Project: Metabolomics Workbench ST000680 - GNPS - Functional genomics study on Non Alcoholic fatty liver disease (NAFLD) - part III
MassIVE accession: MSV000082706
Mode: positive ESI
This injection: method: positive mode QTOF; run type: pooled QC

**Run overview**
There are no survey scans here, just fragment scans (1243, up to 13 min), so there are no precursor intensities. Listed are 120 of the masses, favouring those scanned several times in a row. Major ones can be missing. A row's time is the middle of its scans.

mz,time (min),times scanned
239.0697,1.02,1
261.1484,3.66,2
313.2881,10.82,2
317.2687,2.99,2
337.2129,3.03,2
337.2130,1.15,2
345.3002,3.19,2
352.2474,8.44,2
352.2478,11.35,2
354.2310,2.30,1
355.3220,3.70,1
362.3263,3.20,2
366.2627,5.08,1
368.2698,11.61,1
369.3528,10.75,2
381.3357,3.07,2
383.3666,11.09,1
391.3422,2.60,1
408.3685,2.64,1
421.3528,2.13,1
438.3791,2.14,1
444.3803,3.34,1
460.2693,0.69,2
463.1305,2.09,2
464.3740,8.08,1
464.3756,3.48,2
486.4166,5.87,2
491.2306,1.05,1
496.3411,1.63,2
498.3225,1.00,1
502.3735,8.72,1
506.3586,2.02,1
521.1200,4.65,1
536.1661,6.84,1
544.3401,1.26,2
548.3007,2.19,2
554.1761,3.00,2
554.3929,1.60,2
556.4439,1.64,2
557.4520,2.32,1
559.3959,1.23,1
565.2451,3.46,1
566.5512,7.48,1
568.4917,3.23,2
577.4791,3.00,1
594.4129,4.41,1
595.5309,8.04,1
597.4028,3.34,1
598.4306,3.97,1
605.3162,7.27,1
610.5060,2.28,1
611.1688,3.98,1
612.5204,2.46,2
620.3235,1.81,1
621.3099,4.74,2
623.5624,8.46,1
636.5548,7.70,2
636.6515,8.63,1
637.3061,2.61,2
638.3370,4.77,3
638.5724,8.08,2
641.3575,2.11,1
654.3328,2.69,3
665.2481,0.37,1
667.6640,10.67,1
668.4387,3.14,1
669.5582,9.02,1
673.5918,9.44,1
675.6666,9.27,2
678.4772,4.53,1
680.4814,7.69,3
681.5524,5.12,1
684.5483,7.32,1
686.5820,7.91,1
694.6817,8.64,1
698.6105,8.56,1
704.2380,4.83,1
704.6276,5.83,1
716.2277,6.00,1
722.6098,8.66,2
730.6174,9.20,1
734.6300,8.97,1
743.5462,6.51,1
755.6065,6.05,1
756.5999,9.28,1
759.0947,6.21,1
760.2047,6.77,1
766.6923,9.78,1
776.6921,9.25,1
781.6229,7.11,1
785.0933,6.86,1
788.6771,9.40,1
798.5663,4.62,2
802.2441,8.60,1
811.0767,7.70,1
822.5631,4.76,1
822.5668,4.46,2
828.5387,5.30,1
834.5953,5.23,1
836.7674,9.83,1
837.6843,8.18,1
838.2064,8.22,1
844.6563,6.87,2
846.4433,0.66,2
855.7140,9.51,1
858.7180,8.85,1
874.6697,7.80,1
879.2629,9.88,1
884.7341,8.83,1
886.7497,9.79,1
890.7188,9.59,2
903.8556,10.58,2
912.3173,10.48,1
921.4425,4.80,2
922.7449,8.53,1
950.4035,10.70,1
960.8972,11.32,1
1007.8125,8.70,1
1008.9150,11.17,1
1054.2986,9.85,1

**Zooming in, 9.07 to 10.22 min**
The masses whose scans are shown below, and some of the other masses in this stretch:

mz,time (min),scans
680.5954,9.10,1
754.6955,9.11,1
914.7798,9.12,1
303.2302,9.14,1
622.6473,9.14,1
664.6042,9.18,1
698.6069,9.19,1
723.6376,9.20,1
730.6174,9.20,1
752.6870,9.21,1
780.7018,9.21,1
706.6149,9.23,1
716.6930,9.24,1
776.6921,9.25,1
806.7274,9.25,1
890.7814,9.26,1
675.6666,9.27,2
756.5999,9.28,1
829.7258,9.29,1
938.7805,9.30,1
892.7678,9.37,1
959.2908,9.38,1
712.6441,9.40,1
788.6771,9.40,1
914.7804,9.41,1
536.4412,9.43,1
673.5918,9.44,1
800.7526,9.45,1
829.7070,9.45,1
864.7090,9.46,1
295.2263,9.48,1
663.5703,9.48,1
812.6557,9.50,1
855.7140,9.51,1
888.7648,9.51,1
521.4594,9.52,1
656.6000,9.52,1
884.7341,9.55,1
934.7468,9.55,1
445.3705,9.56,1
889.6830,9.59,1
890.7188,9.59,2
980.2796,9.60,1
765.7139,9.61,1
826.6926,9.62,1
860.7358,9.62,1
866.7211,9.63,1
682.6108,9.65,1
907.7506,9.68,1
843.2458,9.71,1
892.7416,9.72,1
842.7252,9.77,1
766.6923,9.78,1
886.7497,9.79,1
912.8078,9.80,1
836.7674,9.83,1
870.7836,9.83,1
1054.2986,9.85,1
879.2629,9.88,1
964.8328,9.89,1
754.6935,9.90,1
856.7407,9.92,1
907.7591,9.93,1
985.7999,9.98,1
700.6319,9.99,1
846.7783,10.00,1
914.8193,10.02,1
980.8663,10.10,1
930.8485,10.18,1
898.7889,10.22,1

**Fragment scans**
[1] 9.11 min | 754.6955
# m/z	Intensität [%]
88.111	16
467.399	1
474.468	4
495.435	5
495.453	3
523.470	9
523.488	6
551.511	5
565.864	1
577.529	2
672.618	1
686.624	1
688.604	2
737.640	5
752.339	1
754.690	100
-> Ion formula C46H92NO6+; adduct and structure open.

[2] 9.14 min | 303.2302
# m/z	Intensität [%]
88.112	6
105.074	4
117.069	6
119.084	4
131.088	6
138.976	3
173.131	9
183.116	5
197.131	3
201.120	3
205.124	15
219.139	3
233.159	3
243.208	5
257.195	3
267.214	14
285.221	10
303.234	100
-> Mass differences fit C2H4O2 to 243.208. Low-mass fragments fit 117.069 C9H9+, 88.112 C5H14N+. No formula scored well. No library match.

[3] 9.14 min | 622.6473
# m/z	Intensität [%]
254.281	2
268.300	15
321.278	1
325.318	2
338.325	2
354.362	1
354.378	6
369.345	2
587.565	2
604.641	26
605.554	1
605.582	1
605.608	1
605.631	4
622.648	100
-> Ion formula probably C41H84NO2+. This scan alone may not settle the call.
Fragment ions: 268.300 = C18H38N+ | 604.641 = C41H82NO+ loss of H2O | 622.648 = precursor

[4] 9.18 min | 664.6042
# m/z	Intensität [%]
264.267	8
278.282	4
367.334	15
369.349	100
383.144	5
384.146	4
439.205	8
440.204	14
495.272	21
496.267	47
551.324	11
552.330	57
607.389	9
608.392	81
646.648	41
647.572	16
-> Lipid: CE 18:3 (C45H74O2, [M+NH4]+).
Fragment ions: 264.267 = C18H34N+ | 367.334 = C27H43+ | 369.349 = C27H45+ | 647.572 = C45H75O2+ loss of NH3

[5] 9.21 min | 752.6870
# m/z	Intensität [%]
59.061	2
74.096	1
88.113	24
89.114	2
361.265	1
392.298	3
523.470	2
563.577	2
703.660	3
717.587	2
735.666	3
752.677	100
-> Low-mass fragments fit 88.113 C5H14N+, 74.096 C4H12N+, 59.061 C2H7N2+. No formula scored well. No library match.

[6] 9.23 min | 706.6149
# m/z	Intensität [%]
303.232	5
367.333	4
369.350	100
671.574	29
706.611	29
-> Lipid CE 20:4;O (C47H76O3, [M+NH4]+); chains and positions are not fixed.
Fragment ions: 303.232 = C20H31O2+ | 369.350 = C27H45+ | 671.574 = C47H75O2+ loss of H2O + NH3 | 706.611 = precursor

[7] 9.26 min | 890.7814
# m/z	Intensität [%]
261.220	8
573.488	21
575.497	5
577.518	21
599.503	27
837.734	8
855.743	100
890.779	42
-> Ion C55H104NO7+, likely [M+NH4]+ of C55H100O7; structure open. Likely class: Glycerolipids.
Fragment ions: 261.220 = C18H29O+ | 573.488 = C37H65O4+ | 577.518 = C37H69O4+ | 837.734 = C55H97O5+ loss of 2 H2O + NH3 | 855.743 = C55H99O6+ loss of H2O + NH3 | 890.779 = precursor

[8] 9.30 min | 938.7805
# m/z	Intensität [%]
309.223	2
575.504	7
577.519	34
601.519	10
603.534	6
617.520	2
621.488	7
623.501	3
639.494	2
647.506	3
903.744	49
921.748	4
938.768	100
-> Ion formula C57H105NNaO7+; adduct and structure open. This ion alone may not settle the call.
Fragment ions: 575.504 = C37H67O4+ | 621.488 = C39H66NaO4+ | 623.501 = C39H68NaO4+ | 639.494 = C39H68NaO5+ | 921.748 = C57H102NaO7+ loss of NH3 | 938.768 = precursor

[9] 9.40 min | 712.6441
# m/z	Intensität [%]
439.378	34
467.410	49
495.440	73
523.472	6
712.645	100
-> Lipid: TG 40:0 (C43H82O6, [M+NH4]+).
Fragment ions: 439.378 = C27H51O4+ | 467.410 = C29H55O4+ | 495.440 = C31H59O4+ | 523.472 = C33H63O4+ | 712.645 = precursor

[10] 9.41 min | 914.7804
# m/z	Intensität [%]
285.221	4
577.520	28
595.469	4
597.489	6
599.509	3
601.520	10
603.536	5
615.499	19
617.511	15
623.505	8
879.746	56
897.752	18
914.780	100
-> Ion formula probably C57H104NO7+.
Fragment ions: 285.221 = C20H29O+ | 577.520 = C37H69O4+ | 597.489 = C39H65O4+ | 601.520 = C39H69O4+ | 603.536 = C39H71O4+ | 615.499 = C39H67O5+ | 617.511 = C39H69O5+ | 879.746 = C57H99O6+ loss of H2O + NH3 | 897.752 = C57H101O7+ loss of NH3 | 914.780 = precursor

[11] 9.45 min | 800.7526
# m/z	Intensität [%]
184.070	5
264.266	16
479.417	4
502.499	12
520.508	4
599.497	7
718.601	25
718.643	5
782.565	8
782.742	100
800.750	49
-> Ion C52H98NO4+, likely [M+H]+ of C52H97NO4; structure open. This scan alone may not settle the call.
Structure candidates for C52H97NO4 [M+H]+, most likely first: CCCCCC=CCC=CCCCCCCCC(=O)OCC(NC(=O)CCCCCCCCCCCCCCC)C(O)C=CCCCCCCCCCCCCC (in silico), p=0.06 | other, p=0.94
Fragment ions: 502.499 = C34H64NO+ | 520.508 = C34H66NO2+ | 782.742 = C52H96NO3+ loss of H2O | 800.750 = precursor

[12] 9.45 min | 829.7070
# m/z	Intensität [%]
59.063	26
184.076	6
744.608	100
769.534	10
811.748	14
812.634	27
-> Ion formula probably C51H93N2O6+. This ion alone may not settle the call.

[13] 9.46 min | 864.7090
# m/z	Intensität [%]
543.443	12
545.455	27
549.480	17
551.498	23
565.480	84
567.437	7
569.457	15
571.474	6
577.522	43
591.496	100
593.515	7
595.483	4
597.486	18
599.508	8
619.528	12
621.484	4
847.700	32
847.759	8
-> Ion formula C55H94NO6+; adduct and structure open. Likely class: Glycerolipids.
Fragment ions: 545.455 = C35H61O4+ | 565.480 = C35H65O5+ | 567.437 = C37H59O4+ | 569.457 = C37H61O4+ | 591.496 = C37H67O5+ | 593.515 = C37H69O5+ | 597.486 = C39H65O4+ | 619.528 = C39H71O5+ | 621.484 = C41H65O4+ | 847.700 = C55H93NO5+•

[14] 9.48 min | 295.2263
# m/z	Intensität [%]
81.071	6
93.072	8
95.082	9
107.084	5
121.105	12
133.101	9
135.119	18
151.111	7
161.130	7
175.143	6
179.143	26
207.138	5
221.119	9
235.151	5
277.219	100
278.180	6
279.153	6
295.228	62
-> Ion formula C18H31O3+; adduct and structure open. This scan alone may not settle the call.

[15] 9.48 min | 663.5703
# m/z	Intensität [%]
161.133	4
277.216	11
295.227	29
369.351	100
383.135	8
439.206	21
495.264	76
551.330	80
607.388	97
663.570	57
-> Ion C45H75O3+, likely [M+H]+ of C45H74O3; structure open.

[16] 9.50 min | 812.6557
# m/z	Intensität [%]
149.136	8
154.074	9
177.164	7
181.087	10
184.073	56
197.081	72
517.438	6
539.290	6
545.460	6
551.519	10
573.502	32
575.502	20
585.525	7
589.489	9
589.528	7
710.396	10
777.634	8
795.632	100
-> The ion is best explained as C47H91NO7P+.
Fragment ions: 177.164 = C13H21+ | 184.073 = C5H15NO4P+ | 197.081 = C10H13O4+ | 517.438 = C30H62O4P+ | 575.502 = C37H67O4+ | 585.525 = C39H69O3+

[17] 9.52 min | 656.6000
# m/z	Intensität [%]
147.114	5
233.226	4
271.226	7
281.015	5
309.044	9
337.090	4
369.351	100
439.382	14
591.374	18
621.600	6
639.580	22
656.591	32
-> Tentative formulas, best first: C43H78NO3+ 0.53. If C43H78NO3+: assigned product ions: 369.351 C27H45+, 271.226 C16H31O3+, 233.226 C17H29+. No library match.

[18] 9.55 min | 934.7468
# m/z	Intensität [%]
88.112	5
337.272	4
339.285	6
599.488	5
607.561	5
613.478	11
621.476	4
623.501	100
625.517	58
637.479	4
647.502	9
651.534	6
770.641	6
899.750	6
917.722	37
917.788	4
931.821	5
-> Ion C59H100NO7+, likely [M+NH4]+ of C59H96O7; structure open. Likely class: Glycerolipids.
Fragment ions: 337.272 = C21H37O3+ | 599.488 = C35H67O7+ | 623.501 = C41H67O4+ | 625.517 = C41H69O4+ | 637.479 = C41H65O5+ | 647.502 = C43H67O4+ | 651.534 = C43H71O4+ | 770.641 = C52H84NO3+ | 917.722 = C59H97O7+ loss of NH3

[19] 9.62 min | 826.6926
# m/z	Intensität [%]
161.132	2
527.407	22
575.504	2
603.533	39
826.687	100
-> Ion formula probably C52H92NO6+.
Fragment ions: 161.132 = C12H17+ | 527.407 = C34H55O4+ | 575.504 = C37H67O4+ | 603.533 = C39H71O4+ | 826.687 = precursor

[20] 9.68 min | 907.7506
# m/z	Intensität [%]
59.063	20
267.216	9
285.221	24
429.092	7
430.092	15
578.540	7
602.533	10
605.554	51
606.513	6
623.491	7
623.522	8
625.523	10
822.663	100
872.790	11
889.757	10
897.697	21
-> Ion formula C57H99N2O6+; adduct and structure open. This ion alone may not settle the call.

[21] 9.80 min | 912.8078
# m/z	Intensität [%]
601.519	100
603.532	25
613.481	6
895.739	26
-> Ion C58H106NO6+, likely [M+NH4]+ of C58H102O6; structure open. Likely class: Glycerolipids. This scan alone may not settle the call.
Fragment ions: 601.519 = C39H69O4+ | 603.532 = C39H71O4+ | 613.481 = C39H65O5+

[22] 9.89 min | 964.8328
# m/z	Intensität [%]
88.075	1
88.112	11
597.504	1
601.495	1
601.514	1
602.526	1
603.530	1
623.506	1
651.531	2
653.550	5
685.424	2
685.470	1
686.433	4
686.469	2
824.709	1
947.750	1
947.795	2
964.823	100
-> Low-mass fragments fit 88.112 C5H14N+, 88.075 C4H10NO+. No formula scored well. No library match.

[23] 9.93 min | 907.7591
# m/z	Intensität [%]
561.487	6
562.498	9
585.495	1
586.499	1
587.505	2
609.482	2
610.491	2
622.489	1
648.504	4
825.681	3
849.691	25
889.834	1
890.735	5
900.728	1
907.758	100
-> Ion formula probably C58H100NO6+. The selected precursor is its M+1 isotope peak.

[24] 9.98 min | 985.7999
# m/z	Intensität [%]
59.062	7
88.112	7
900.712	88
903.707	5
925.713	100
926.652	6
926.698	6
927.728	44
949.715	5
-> Ion formula probably C63H105N2O6+. This ion alone may not settle the call.
Fragment ions: 88.112 = C5H14N+ | 925.713 = C60H95NO6+• | 927.728 = C60H97NO6+•

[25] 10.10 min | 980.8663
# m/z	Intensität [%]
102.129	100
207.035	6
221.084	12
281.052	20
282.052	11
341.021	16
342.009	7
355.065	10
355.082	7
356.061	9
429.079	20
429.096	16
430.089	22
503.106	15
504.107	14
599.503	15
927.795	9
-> Ion formula probably C63H114NO6+.

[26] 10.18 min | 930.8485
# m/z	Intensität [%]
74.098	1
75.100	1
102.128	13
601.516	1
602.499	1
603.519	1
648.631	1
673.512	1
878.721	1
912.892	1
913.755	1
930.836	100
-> Ion formula probably C59H112NO6+.
Fragment ions: 601.516 = C39H69O4+ | 603.519 = C38H69NO4+• | 648.631 = C42H82NO3+

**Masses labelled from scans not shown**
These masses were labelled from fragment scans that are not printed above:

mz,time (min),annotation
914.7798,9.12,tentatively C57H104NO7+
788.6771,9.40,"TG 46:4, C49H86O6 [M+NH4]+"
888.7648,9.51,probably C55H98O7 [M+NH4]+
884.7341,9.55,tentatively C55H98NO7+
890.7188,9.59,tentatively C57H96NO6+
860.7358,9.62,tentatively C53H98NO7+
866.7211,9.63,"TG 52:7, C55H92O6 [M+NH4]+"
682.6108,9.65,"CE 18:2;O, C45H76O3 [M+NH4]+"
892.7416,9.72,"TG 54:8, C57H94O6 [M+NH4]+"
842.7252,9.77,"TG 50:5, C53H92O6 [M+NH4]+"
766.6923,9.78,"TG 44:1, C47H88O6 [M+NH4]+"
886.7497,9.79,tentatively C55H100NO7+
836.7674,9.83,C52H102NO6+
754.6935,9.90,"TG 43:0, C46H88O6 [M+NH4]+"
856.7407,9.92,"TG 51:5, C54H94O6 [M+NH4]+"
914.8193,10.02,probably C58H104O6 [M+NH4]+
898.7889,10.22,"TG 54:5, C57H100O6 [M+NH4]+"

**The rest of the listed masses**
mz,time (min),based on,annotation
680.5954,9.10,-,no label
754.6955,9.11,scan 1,probably C46H92NO6+
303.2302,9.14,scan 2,no label
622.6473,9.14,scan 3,tentatively C41H84NO2+
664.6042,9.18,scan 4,"CE 18:3, C45H74O2 [M+NH4]+"
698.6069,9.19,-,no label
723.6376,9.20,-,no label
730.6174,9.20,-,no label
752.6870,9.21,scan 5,no label
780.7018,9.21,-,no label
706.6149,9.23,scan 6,"CE 20:4;O, C47H76O3 [M+NH4]+"
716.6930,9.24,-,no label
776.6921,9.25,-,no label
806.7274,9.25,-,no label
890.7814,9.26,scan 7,probably C55H100O7 [M+NH4]+
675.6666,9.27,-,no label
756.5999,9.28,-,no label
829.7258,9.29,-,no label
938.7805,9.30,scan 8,probably C57H105NNaO7+
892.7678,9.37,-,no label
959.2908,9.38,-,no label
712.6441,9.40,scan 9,"TG 40:0, C43H82O6 [M+NH4]+"
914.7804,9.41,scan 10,tentatively C57H104NO7+
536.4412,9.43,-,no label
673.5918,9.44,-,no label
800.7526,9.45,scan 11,probably C52H97NO4 [M+H]+
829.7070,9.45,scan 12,tentatively C51H93N2O6+
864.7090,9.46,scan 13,C55H94NO6+
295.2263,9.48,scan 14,probably C18H31O3+
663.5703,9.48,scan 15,probably C45H74O3 [M+H]+
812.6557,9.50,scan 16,C47H91NO7P+
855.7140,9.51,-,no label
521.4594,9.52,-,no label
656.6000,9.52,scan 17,no label
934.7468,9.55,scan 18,probably C59H96O7 [M+NH4]+
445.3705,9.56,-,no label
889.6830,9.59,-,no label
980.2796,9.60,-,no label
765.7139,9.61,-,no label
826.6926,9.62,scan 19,tentatively C52H92NO6+
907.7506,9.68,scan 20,probably C57H99N2O6+
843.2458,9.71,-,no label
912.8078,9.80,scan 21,probably C58H102O6 [M+NH4]+
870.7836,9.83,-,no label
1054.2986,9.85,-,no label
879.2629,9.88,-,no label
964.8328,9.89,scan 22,no label
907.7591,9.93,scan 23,perhaps an isotope peak of C58H100NO6+
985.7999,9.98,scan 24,tentatively C63H105N2O6+
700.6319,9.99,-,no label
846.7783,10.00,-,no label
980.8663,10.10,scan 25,tentatively C63H114NO6+
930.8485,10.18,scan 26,tentatively C59H112NO6+